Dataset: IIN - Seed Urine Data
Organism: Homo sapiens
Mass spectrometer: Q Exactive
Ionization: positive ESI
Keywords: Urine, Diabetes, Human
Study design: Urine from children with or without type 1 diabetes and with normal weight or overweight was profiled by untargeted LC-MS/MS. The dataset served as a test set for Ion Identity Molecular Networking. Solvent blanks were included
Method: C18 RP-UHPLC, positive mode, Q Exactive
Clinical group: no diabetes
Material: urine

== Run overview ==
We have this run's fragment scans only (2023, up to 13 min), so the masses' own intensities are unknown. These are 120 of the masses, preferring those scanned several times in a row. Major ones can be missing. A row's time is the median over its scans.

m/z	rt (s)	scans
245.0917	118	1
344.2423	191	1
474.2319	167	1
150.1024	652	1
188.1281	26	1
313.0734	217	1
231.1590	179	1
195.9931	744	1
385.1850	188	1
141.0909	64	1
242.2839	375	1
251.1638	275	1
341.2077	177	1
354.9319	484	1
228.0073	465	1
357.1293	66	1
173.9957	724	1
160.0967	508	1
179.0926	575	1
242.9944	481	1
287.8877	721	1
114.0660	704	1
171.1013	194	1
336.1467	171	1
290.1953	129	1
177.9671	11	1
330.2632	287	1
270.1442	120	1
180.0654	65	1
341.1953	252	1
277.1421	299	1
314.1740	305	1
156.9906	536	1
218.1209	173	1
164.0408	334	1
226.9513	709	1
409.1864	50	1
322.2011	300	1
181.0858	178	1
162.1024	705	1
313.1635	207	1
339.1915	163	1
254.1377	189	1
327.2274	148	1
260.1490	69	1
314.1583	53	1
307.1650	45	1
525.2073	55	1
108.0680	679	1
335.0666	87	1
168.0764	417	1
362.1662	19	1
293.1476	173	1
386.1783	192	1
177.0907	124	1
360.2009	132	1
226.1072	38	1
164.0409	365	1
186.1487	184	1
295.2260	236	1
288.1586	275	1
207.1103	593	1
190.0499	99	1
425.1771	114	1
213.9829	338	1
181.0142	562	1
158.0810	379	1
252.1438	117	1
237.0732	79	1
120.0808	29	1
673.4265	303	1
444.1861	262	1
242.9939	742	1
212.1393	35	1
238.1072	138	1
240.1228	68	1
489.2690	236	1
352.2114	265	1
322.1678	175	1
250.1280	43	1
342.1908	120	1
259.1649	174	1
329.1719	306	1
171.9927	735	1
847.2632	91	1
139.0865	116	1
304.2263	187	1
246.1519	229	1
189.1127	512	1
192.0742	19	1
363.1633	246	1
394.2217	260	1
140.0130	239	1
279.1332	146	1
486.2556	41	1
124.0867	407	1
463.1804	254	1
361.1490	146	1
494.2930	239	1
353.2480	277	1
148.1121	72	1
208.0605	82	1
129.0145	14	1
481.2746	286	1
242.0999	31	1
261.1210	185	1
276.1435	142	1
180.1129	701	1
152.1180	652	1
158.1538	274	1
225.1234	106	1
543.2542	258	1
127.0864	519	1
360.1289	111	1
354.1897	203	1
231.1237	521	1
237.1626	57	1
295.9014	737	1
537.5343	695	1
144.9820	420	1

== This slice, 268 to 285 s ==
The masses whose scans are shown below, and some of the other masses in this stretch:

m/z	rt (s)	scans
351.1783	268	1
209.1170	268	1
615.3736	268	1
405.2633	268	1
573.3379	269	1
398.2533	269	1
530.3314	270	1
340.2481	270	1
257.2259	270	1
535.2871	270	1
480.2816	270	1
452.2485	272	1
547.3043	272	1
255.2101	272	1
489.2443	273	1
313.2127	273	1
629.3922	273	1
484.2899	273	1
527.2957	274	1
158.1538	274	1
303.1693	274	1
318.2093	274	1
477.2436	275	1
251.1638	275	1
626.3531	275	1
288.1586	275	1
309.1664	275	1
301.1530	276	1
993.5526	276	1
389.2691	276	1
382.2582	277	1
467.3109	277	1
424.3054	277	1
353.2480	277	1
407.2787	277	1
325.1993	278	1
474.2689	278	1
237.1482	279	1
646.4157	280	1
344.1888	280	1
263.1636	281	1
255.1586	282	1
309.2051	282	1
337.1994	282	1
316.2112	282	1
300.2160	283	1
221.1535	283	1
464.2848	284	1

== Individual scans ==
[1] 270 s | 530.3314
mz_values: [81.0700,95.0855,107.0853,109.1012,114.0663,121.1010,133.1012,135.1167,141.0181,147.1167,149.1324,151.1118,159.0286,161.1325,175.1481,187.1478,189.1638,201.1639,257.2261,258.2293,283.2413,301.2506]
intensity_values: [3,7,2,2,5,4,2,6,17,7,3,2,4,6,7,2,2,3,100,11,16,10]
C27H48NO9+; most likely C27H44O9 as [M+NH4]+. No structure assigned. Likely class: Steroids and steroid derivatives.
Structure candidates for C27H44O9 [M+NH4]+, most likely first: Pregnanetriol 3a-O-b-glucuronide, CC(O)C1(O)CCC2C3CCC4CC(OC5OC(C(=O)O)C(O)C(O)C5O)CCC4(C)C3CCC21C (36%); CC(O)C1CCC2C3CC(OC4OC(C(=O)O)C(O)C(O)C4O)C4CC(O)CCC4(C)C3CCC12C (7%); CC(O)C1CCC2C3CC(O)C4CC(OC5OC(C(=O)O)C(O)C(O)C5O)CCC4(C)C3CCC12C (6%); CC12CCC(O)CC1CCC1C2CCC2(C)C(C(CO)OC3OC(C(=O)O)C(O)C(O)C3O)CCC12 (4%); other (47%)
Peak formulas, by exact mass: 95.0855 C7H11+; 121.1010 C9H13+; 135.1167 C10H15+; 141.0181 C6H5O4+; 147.1167 C11H15+; 161.1325 C12H17+; 175.1481 C13H19+; 257.2261 C19H29+; 283.2413 C21H31+

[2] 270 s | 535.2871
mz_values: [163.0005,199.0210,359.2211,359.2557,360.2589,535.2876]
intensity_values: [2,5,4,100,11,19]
Appears at about the same time as scan 1, and together they fit one molecule, C27H44O9, as [M+NH4]+ there and [M+Na]+ here. The ion is then C27H44NaO9+.
Structure candidates for C27H44O9 [M+Na]+, most likely first: Pregnanetriol 3a-O-b-glucuronide, CC(O)C1(O)CCC2C3CCC4CC(OC5OC(C(=O)O)C(O)C(O)C5O)CCC4(C)C3CCC21C (9%); CC(O)C1CCC2C3CC(O)C4CC(OC5OC(C(=O)O)C(O)C(O)C5O)CCC4(C)C3CCC12C (4%); other (87%)
Peak formulas, by exact mass: 199.0210 C6H8NaO6+; 359.2557 C21H36NaO3+; 535.2876 C27H44NaO9+ (precursor)

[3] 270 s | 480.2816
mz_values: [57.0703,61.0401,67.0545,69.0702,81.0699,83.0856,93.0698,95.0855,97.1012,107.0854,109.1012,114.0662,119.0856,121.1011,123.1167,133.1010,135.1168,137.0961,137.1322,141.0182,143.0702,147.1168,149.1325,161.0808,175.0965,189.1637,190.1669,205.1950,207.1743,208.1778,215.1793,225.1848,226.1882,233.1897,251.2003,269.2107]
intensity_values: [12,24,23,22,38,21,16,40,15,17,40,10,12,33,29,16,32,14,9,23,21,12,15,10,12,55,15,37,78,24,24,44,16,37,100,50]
C22H42NO10+; most likely C22H38O10 as [M+NH4]+. No structure assigned.
Peak formulas, by exact mass: 57.0703 C4H9+; 67.0545 C5H7+; 69.0702 C5H9+; 81.0699 C6H9+; 83.0856 C6H11+; 93.0698 C7H9+; 95.0855 C7H11+; 97.1012 C7H13+; 107.0854 C8H11+; 109.1012 C8H13+; 119.0856 C9H11+; 121.1011 C9H13+; 123.1167 C9H15+; 133.1010 C10H13+; 135.1168 C10H15+; 137.0961 C9H13O+; 137.1322 C10H17+; 141.0182 C6H5O4+; 143.0702 C7H11O3+; 147.1168 C11H15+; 149.1325 C11H17+; 161.0808 C7H13O4+; 175.0965 C8H15O4+; 189.1637 C14H21+; 205.1950 C15H25+; 207.1743 C14H23O+; 215.1793 C16H23+; 225.1848 C14H25O2+; 233.1897 C16H25O+; 251.2003 C16H27O2+; 269.2107 C16H29O3+

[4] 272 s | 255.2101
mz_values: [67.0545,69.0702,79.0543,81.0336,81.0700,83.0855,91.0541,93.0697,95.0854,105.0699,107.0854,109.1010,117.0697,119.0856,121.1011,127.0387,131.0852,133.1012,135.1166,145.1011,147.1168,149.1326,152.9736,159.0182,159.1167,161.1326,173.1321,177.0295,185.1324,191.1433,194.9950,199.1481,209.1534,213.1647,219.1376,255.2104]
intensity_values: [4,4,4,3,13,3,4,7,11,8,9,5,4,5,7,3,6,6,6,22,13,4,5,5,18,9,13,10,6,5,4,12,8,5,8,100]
Ion formula C19H27+; adduct and structure open. Likely class: Steroids and steroid derivatives.
Peak formulas, by exact mass: 67.0545 C5H7+; 69.0702 C5H9+; 79.0543 C6H7+; 81.0700 C6H9+; 83.0855 C6H11+; 91.0541 C7H7+; 93.0697 C7H9+; 95.0854 C7H11+; 105.0699 C8H9+; 107.0854 C8H11+; 109.1010 C8H13+; 117.0697 C9H9+; 119.0856 C9H11+; 121.1011 C9H13+; 131.0852 C10H11+; 133.1012 C10H13+; 135.1166 C10H15+; 145.1011 C11H13+; 147.1168 C11H15+; 149.1326 C11H17+; 159.1167 C12H15+; 161.1326 C12H17+; 173.1321 C13H17+; 185.1324 C14H17+; 199.1481 C15H19+; 213.1647 C16H21+; 255.2104 C19H27+ (precursor)

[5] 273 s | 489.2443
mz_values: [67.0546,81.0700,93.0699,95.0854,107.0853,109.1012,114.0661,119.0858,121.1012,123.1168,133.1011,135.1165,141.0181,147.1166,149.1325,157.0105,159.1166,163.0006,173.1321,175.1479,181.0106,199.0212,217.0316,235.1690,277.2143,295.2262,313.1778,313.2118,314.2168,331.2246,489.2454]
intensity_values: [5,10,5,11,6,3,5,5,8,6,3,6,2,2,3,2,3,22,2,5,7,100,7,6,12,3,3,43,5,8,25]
Androsterone glucuronide, CC12CCC3C(CCC4CC(OC5OC(C(=O)O)C(O)C(O)C5O)CCC43C)C1CCC2=O or a close isomer (C25H38O8, [M+Na]+). Likely class: Steroids and steroid derivatives.
Structure candidates for C25H38O8 [M+Na]+, most likely first: Androsterone glucuronide, CC12CCC3C(CCC4CC(OC5OC(C(=O)O)C(O)C(O)C5O)CCC43C)C1CCC2=O (48%); 5alpha-dihydrotestosterone 17-O-(beta-glucuronate), CC12CCC(=O)CC1CCC1C2CCC2(C)C(OC3OC(C(=O)O)C(O)C(O)C3O)CCC12 (5%); other (47%)
Peak formulas, by exact mass: 67.0546 C5H7+; 81.0700 C6H9+; 93.0699 C7H9+; 95.0854 C7H11+; 107.0853 C8H11+; 119.0858 C9H11+; 121.1012 C9H13+; 123.1168 C9H15+; 135.1165 C10H15+; 163.0006 C6H4NaO4+; 175.1479 C13H19+; 181.0106 C6H6NaO5+; 199.0212 C6H8NaO6+; 217.0316 C6H10NaO7+; 235.1690 C15H23O2+; 277.2143 C16H30NaO2+; 331.2246 C19H32NaO3+; 489.2454 C25H38NaO8+ (precursor)

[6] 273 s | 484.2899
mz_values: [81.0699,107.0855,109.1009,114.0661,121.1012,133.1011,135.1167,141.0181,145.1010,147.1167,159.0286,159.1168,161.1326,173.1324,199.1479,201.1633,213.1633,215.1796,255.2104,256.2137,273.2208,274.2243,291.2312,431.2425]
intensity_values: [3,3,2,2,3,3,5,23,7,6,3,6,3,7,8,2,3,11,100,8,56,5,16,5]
Elutes with scan 5, and together they fit one molecule, C25H38O8, as [M+Na]+ there and [M+NH4]+ here. Likely Androsterone glucuronide, CC12CCC3C(CCC4CC(OC5OC(C(=O)O)C(O)C(O)C5O)CCC43C)C1CCC2=O or a close isomer (C25H38O8, [M+NH4]+). Likely class: Steroids and steroid derivatives.
Peak formulas, by exact mass: 135.1167 C10H15+; 141.0181 C6H5O4+; 145.1010 C11H13+; 147.1167 C11H15+; 159.1168 C12H15+; 173.1324 C13H17+; 199.1479 C15H19+; 215.1796 C16H23+; 255.2104 C19H27+; 273.2208 C19H29O+; 291.2312 C19H31O2+; 431.2425 C25H35O6+

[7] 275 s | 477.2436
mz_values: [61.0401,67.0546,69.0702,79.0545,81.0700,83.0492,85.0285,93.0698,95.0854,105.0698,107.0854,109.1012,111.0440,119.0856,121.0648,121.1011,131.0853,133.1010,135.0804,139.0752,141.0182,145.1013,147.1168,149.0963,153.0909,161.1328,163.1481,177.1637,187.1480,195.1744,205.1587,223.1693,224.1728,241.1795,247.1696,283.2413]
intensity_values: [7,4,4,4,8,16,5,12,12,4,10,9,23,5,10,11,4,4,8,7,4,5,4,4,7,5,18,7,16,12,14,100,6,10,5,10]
Candidate ion formulas, none certain: C21H37N2O10+, score 0.53. Under C21H37N2O10+: fragment formulas: 247.1696 C16H23O2+, 241.1795 C14H25O3+, 223.1693 C14H23O2+, 205.1587 C14H21O+, 195.1744 C13H23O+, 187.1480 C14H19+, 177.1637 C13H21+, 163.1481 C12H19+, 161.1328 C12H17+, 153.0909 C9H13O2+, 149.0963 C10H13O+, 145.1013 C11H13+, 139.0752 C8H11O2+, 135.0804 C9H11O+, 131.0853 C10H11+, 121.1011 C9H13+, 121.0648 C8H9O+, 119.0856 C9H11+, 111.0440 C6H7O2+, 109.1012 C8H13+, 107.0854 C8H11+, 95.0854 C7H11+, 93.0698 C7H9+, 85.0285 C4H5O2+, 83.0492 C5H7O+, 81.0700 C6H9+.

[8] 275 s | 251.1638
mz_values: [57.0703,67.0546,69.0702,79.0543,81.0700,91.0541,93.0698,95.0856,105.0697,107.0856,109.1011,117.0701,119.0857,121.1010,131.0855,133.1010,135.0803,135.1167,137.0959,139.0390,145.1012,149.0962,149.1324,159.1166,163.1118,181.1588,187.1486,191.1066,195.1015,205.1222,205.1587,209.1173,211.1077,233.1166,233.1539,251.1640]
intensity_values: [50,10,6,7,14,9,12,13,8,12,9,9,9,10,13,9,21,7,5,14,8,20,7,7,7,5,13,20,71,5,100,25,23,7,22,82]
C15H23O3+; most likely C15H22O3 as [M+H]+. No structure assigned.
Peak formulas, by exact mass: 57.0703 C4H9+; 67.0546 C5H7+; 69.0702 C5H9+; 79.0543 C6H7+; 81.0700 C6H9+; 91.0541 C7H7+; 93.0698 C7H9+; 95.0856 C7H11+; 105.0697 C8H9+; 107.0856 C8H11+; 109.1011 C8H13+; 117.0701 C9H9+; 119.0857 C9H11+; 121.1010 C9H13+; 131.0855 C10H11+; 133.1010 C10H13+; 135.0803 C9H11O+; 135.1167 C10H15+; 137.0959 C9H13O+; 139.0390 C7H7O3+; 145.1012 C11H13+; 149.0962 C10H13O+; 149.1324 C11H17+; 159.1166 C12H15+; 163.1118 C11H15O+; 181.1588 C12H21O+; 187.1486 C14H19+; 191.1066 C12H15O2+; 195.1015 C11H15O3+; 205.1222 C13H17O2+; 205.1587 C14H21O+; 209.1173 C12H17O3+; 233.1539 C15H21O2+; 251.1640 C15H23O3+ (precursor)

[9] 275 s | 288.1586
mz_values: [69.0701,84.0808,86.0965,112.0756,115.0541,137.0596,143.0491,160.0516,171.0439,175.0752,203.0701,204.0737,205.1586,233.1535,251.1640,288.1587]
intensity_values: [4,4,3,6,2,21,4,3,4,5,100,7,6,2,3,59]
Ion formula C17H22NO3+; adduct and structure open. Likely class: Phenols.
Peak formulas, by exact mass: 112.0756 C6H10NO+; 137.0596 C8H9O2+; 143.0491 C10H7O+; 171.0439 C11H7O2+; 175.0752 C11H11O2+; 203.0701 C12H11O3+; 205.1586 C14H21O+; 288.1587 C17H22NO3+ (precursor)

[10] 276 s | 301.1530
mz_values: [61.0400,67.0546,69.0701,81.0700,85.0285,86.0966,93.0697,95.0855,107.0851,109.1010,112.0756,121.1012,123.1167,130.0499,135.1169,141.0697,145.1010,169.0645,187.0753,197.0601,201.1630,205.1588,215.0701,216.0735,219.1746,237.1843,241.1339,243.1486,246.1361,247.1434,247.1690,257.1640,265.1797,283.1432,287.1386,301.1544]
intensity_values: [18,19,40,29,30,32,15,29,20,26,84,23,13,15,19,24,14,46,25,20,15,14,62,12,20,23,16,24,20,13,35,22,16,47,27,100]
Candidate ion formulas, none certain: C17H21N2O3+, score 0.75. Top candidate: [M+H]+ of C17H20N2O3. Under C17H21N2O3+: fragments: 287.1386 C16H19N2O3+, 283.1432 C17H19N2O2+, 257.1640 C16H21N2O+, 247.1434 C14H19N2O2+, 243.1486 C15H19N2O+, 241.1339 C15H17N2O+, 215.0701 C13H11O3+, 205.1588 C14H21O+, 201.1630 C15H21+, 197.0601 C13H9O2+, 187.0753 C12H11O2+, 169.0645 C12H9O+, 145.1010 C11H13+, 141.0697 C11H9+, 135.1169 C10H15+, 130.0499 C5H8NO3+, 123.1167 C9H15+, 121.1012 C9H13+, 112.0756 C6H10NO+, 109.1010 C8H13+, 107.0851 C8H11+, 95.0855 C7H11+, 93.0697 C7H9+, 86.0966 C5H12N+, 85.0285 C4H5O2+, 81.0700 C6H9+, 69.0701 C5H9+, 67.0546 C5H7+. Precursor loses H2O to 283.1432, CO2 to 257.1640.

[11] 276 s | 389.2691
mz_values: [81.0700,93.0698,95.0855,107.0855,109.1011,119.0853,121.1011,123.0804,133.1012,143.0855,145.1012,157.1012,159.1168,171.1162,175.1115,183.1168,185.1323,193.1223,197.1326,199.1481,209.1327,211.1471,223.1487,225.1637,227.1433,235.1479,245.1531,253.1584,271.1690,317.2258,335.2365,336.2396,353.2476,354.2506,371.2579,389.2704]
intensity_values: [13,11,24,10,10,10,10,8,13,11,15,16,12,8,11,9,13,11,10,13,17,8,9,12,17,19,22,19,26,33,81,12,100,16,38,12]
Ion formula C24H37O4+; adduct and structure open. Likely class: Steroids and steroid derivatives.
Peak formulas, by exact mass: 81.0700 C6H9+; 93.0698 C7H9+; 95.0855 C7H11+; 107.0855 C8H11+; 109.1011 C8H13+; 119.0853 C9H11+; 121.1011 C9H13+; 123.0804 C8H11O+; 133.1012 C10H13+; 143.0855 C11H11+; 145.1012 C11H13+; 157.1012 C12H13+; 159.1168 C12H15+; 171.1162 C13H15+; 175.1115 C12H15O+; 183.1168 C14H15+; 185.1323 C14H17+; 193.1223 C12H17O2+; 197.1326 C15H17+; 199.1481 C15H19+; 209.1327 C16H17+; 211.1471 C16H19+; 225.1637 C17H21+; 227.1433 C16H19O+; 245.1531 C16H21O2+; 271.1690 C18H23O2+; 317.2258 C24H29+; 335.2365 C24H31O+; 353.2476 C24H33O2+; 371.2579 C24H35O3+; 389.2704 C24H37O4+ (precursor)

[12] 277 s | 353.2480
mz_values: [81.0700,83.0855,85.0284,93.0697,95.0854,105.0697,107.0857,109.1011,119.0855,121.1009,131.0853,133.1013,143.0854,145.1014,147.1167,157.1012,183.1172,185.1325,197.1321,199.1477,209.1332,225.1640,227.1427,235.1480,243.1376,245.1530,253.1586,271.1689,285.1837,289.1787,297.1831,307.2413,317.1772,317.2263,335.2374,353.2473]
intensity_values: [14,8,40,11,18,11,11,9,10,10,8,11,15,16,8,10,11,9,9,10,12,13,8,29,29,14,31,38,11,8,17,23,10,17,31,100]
Ion formula C24H33O2+; adduct and structure open. Likely class: Steroids and steroid derivatives.
Peak formulas, by exact mass: 81.0700 C6H9+; 83.0855 C6H11+; 85.0284 C4H5O2+; 93.0697 C7H9+; 95.0854 C7H11+; 105.0697 C8H9+; 107.0857 C8H11+; 109.1011 C8H13+; 119.0855 C9H11+; 121.1009 C9H13+; 131.0853 C10H11+; 133.1013 C10H13+; 143.0854 C11H11+; 145.1014 C11H13+; 147.1167 C11H15+; 157.1012 C12H13+; 183.1172 C14H15+; 185.1325 C14H17+; 197.1321 C15H17+; 199.1477 C15H19+; 209.1332 C16H17+; 225.1640 C17H21+; 227.1427 C16H19O+; 235.1480 C18H19+; 243.1376 C16H19O2+; 245.1530 C16H21O2+; 253.1586 C18H21O+; 271.1689 C18H23O2+; 285.1837 C19H25O2+; 307.2413 C23H31+; 317.2263 C24H29+; 335.2374 C24H31O+; 353.2473 C24H33O2+ (precursor)

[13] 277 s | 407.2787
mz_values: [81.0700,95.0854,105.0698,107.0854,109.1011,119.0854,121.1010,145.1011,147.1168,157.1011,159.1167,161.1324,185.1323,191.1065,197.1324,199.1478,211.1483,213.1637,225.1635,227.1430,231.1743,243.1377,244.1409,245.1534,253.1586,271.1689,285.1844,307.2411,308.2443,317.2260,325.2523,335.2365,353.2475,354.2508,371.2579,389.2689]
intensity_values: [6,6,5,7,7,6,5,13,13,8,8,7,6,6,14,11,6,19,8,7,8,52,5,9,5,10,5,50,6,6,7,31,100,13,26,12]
Neutral formula C24H38O5 ([M+H]+); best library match 3-alpha-7-beta-12-keto, SMILES CC(CCC(=O)O)C1CCC2C3C(O)CC4CC(O)CCC4(C)C3CC(=O)C12C. Stereochemistry is not determined. Belongs to Lipids and lipid-like molecules > Steroids and steroid derivatives.
Peak formulas, by exact mass: 81.0700 C6H9+; 95.0854 C7H11+; 105.0698 C8H9+; 107.0854 C8H11+; 109.1011 C8H13+; 119.0854 C9H11+; 121.1010 C9H13+; 145.1011 C11H13+; 147.1168 C11H15+; 157.1011 C12H13+; 159.1167 C12H15+; 161.1324 C12H17+; 185.1323 C14H17+; 191.1065 C12H15O2+; 197.1324 C15H17+; 199.1478 C15H19+; 211.1483 C16H19+; 213.1637 C16H21+; 231.1743 C16H23O+; 245.1534 C16H21O2+; 307.2411 C23H31+; 317.2260 C24H29+; 325.2523 C23H33O+; 335.2365 C24H31O+; 353.2475 C24H33O2+; 371.2579 C24H35O3+; 389.2689 C24H37O4+

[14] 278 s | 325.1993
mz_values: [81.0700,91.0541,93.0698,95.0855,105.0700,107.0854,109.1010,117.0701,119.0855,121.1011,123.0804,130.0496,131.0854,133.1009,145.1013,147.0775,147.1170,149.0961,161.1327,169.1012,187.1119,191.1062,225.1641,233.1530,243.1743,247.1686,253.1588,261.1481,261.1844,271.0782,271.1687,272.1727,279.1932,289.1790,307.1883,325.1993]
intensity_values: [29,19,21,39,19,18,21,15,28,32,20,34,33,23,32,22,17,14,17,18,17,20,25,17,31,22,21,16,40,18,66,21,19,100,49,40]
Ion formula C18H29O5+; adduct and structure open.
Peak formulas, by exact mass: 81.0700 C6H9+; 91.0541 C7H7+; 93.0698 C7H9+; 95.0855 C7H11+; 105.0700 C8H9+; 107.0854 C8H11+; 109.1010 C8H13+; 117.0701 C9H9+; 119.0855 C9H11+; 121.1011 C9H13+; 123.0804 C8H11O+; 131.0854 C10H11+; 133.1009 C10H13+; 145.1013 C11H13+; 147.1170 C11H15+; 149.0961 C10H13O+; 161.1327 C12H17+; 169.1012 C13H13+; 191.1062 C12H15O2+; 225.1641 C17H21+; 233.1530 C15H21O2+; 243.1743 C17H23O+; 247.1686 C16H23O2+; 253.1588 C18H21O+; 261.1481 C16H21O3+; 261.1844 C17H25O2+; 271.1687 C18H23O2+; 289.1790 C18H25O3+; 325.1993 C18H29O5+ (precursor)

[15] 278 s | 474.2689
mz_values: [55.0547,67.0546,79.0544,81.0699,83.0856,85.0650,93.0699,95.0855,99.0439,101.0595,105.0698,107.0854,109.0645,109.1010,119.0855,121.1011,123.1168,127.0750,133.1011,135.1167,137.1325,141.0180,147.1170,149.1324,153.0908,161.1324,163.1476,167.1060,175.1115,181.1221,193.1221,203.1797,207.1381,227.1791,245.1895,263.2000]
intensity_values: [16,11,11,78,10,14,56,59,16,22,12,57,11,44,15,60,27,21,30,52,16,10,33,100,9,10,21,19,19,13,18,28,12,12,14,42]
C23H40NO9+; most likely C23H36O9 as [M+NH4]+. No structure assigned.
Peak formulas, by exact mass: 55.0547 C4H7+; 67.0546 C5H7+; 79.0544 C6H7+; 81.0699 C6H9+; 83.0856 C6H11+; 85.0650 C5H9O+; 93.0699 C7H9+; 95.0855 C7H11+; 99.0439 C5H7O2+; 101.0595 C5H9O2+; 105.0698 C8H9+; 107.0854 C8H11+; 109.0645 C7H9O+; 109.1010 C8H13+; 119.0855 C9H11+; 121.1011 C9H13+; 123.1168 C9H15+; 127.0750 C7H11O2+; 133.1011 C10H13+; 135.1167 C10H15+; 137.1325 C10H17+; 141.0180 C6H5O4+; 147.1170 C11H15+; 149.1324 C11H17+; 153.0908 C9H13O2+; 161.1324 C12H17+; 163.1476 C12H19+; 167.1060 C10H15O2+; 175.1115 C12H15O+; 181.1221 C11H17O2+; 193.1221 C12H17O2+; 203.1797 C15H23+; 207.1381 C13H19O2+; 227.1791 C17H23+; 245.1895 C17H25O+; 263.2000 C17H27O2+

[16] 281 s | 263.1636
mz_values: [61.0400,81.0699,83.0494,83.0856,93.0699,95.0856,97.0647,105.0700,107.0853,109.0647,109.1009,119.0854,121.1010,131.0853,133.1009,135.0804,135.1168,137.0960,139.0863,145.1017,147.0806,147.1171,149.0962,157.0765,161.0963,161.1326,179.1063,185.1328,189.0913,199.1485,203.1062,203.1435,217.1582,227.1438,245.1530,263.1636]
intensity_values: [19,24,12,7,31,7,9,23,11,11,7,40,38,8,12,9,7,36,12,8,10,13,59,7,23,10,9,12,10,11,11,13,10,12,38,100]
Ion formula C16H23O3+; adduct and structure open.
Peak formulas, by exact mass: 81.0699 C6H9+; 83.0494 C5H7O+; 83.0856 C6H11+; 93.0699 C7H9+; 95.0856 C7H11+; 97.0647 C6H9O+; 105.0700 C8H9+; 107.0853 C8H11+; 109.0647 C7H9O+; 109.1009 C8H13+; 119.0854 C9H11+; 121.1010 C9H13+; 131.0853 C10H11+; 133.1009 C10H13+; 135.0804 C9H11O+; 135.1168 C10H15+; 137.0960 C9H13O+; 145.1017 C11H13+; 147.0806 C10H11O+; 147.1171 C11H15+; 149.0962 C10H13O+; 161.0963 C11H13O+; 161.1326 C12H17+; 179.1063 C11H15O2+; 185.1328 C14H17+; 189.0913 C12H13O2+; 199.1485 C15H19+; 203.1062 C13H15O2+; 203.1435 C14H19O+; 217.1582 C15H21O+; 227.1438 C16H19O+; 245.1530 C16H21O2+; 263.1636 C16H23O3+ (precursor)

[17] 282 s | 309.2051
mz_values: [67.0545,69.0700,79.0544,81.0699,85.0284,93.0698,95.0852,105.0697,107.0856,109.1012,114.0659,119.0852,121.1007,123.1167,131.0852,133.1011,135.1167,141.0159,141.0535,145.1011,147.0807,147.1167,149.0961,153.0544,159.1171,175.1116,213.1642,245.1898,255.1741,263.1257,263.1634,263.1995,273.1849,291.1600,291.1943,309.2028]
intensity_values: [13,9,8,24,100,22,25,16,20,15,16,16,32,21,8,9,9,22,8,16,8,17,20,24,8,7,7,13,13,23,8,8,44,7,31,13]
Ion formula C18H29O4+; adduct and structure open.
Peak formulas, by exact mass: 67.0545 C5H7+; 69.0700 C5H9+; 79.0544 C6H7+; 81.0699 C6H9+; 85.0284 C4H5O2+; 93.0698 C7H9+; 95.0852 C7H11+; 105.0697 C8H9+; 107.0856 C8H11+; 109.1012 C8H13+; 119.0852 C9H11+; 121.1007 C9H13+; 123.1167 C9H15+; 131.0852 C10H11+; 133.1011 C10H13+; 135.1167 C10H15+; 145.1011 C11H13+; 147.0807 C10H11O+; 147.1167 C11H15+; 149.0961 C10H13O+; 153.0544 C8H9O3+; 159.1171 C12H15+; 175.1116 C12H15O+; 213.1642 C16H21+; 245.1898 C17H25O+; 255.1741 C18H23O+; 263.1634 C16H23O3+; 263.1995 C17H27O2+; 273.1849 C18H25O2+; 291.1943 C18H27O3+; 309.2028 C18H29O4+ (precursor)

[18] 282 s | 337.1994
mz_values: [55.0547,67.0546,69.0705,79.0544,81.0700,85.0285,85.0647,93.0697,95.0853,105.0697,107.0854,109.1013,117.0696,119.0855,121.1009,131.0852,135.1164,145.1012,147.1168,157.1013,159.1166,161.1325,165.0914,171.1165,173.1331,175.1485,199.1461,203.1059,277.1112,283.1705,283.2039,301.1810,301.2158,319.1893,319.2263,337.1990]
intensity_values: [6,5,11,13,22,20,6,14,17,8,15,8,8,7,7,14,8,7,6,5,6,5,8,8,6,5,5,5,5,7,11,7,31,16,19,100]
Ion formula probably C19H29O5+. Another ion of the same compound would help confirm this.
Peak formulas, by exact mass: 55.0547 C4H7+; 67.0546 C5H7+; 69.0705 C5H9+; 79.0544 C6H7+; 81.0700 C6H9+; 85.0285 C4H5O2+; 85.0647 C5H9O+; 93.0697 C7H9+; 95.0853 C7H11+; 105.0697 C8H9+; 107.0854 C8H11+; 109.1013 C8H13+; 117.0696 C9H9+; 119.0855 C9H11+; 121.1009 C9H13+; 131.0852 C10H11+; 135.1164 C10H15+; 145.1012 C11H13+; 147.1168 C11H15+; 157.1013 C12H13+; 159.1166 C12H15+; 161.1325 C12H17+; 165.0914 C10H13O2+; 171.1165 C13H15+; 173.1331 C13H17+; 175.1485 C13H19+; 203.1059 C13H15O2+; 283.1705 C19H23O2+; 301.1810 C19H25O3+; 319.1893 C19H27O4+; 337.1990 C19H29O5+ (precursor)

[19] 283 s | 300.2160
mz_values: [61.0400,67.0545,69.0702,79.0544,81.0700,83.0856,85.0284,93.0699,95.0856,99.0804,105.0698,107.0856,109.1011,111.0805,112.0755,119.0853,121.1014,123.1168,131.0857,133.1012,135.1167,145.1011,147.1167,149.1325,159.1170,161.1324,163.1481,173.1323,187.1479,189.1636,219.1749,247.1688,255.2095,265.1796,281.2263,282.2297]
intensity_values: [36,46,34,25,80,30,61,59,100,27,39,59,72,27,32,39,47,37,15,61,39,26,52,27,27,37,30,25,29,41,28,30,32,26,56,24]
Ion formula C16H30NO4+; adduct and structure open.
Peak formulas, by exact mass: 67.0545 C5H7+; 69.0702 C5H9+; 79.0544 C6H7+; 81.0700 C6H9+; 83.0856 C6H11+; 85.0284 C4H5O2+; 93.0699 C7H9+; 95.0856 C7H11+; 99.0804 C6H11O+; 105.0698 C8H9+; 107.0856 C8H11+; 109.1011 C8H13+; 111.0805 C7H11O+; 119.0853 C9H11+; 121.1014 C9H13+; 123.1168 C9H15+; 131.0857 C10H11+; 133.1012 C10H13+; 135.1167 C10H15+; 145.1011 C11H13+; 147.1167 C11H15+; 149.1325 C11H17+; 159.1170 C12H15+; 161.1324 C12H17+; 163.1481 C12H19+; 173.1323 C13H17+; 187.1479 C14H19+; 189.1636 C14H21+; 219.1749 C15H23O+; 247.1688 C16H23O2+; 265.1796 C16H25O3+

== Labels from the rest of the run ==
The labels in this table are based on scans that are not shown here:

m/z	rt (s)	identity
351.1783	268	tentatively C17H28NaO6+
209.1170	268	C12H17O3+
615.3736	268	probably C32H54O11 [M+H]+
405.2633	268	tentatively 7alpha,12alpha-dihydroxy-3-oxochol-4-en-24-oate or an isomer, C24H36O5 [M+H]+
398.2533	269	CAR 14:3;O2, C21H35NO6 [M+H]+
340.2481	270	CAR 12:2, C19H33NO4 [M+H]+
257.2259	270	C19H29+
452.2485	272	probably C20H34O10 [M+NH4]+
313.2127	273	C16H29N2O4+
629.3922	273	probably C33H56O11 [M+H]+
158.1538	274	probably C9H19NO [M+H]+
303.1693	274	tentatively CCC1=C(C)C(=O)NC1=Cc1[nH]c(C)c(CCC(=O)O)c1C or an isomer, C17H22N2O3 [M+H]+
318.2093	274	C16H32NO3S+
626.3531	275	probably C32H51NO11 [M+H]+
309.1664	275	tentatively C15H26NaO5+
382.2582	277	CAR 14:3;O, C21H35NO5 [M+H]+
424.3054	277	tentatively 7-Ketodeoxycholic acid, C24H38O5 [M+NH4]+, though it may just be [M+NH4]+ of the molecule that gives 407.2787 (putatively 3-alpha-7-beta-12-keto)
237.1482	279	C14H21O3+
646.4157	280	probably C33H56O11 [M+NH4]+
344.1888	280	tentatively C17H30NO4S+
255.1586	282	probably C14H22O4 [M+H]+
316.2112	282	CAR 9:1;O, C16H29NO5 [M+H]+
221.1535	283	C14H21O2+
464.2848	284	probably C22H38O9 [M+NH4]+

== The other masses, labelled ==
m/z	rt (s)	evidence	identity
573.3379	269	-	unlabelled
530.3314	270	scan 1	probably C27H44O9 [M+NH4]+
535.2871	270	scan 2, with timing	probably [M+Na]+ of the molecule that gives 530.3314 (C27H44O9)
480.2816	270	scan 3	probably C22H38O10 [M+NH4]+
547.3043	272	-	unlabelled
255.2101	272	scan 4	C19H27+
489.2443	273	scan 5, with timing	probably [M+Na]+ of the molecule that gives 484.2899 (likely Androsterone glucuronide or an isomer)
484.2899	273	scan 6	likely Androsterone glucuronide or an isomer, C25H38O8 [M+NH4]+
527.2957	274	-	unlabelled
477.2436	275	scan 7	unlabelled
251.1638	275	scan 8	probably C15H22O3 [M+H]+
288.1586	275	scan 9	C17H22NO3+
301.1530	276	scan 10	unlabelled
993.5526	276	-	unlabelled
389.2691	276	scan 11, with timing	probably [M+H-H2O]+ of the molecule that gives 407.2787 (putatively 3-alpha-7-beta-12-keto)
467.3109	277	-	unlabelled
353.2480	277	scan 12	C24H33O2+
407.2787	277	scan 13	putatively 3-alpha-7-beta-12-keto, C24H38O5 [M+H]+
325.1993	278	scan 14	C18H29O5+
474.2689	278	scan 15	probably C23H36O9 [M+NH4]+
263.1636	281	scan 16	C16H23O3+
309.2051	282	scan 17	C18H29O4+
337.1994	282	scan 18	tentatively C19H29O5+
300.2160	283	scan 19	C16H30NO4+

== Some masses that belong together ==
- At 270 s, 2 masses probably come from one molecule, C27H44O9: 530.3314 [M+NH4]+ and 535.2871 [M+Na]+.
- At 273 s, 2 masses probably come from one molecule, likely Androsterone glucuronide or an isomer (C25H38O8): 484.2899 [M+NH4]+ and 489.2443 [M+Na]+.
- At 277 s, 2 masses probably come from one molecule, putatively 3-alpha-7-beta-12-keto (C24H38O5): 407.2787 [M+H]+ and 389.2691 [M+H-H2O]+.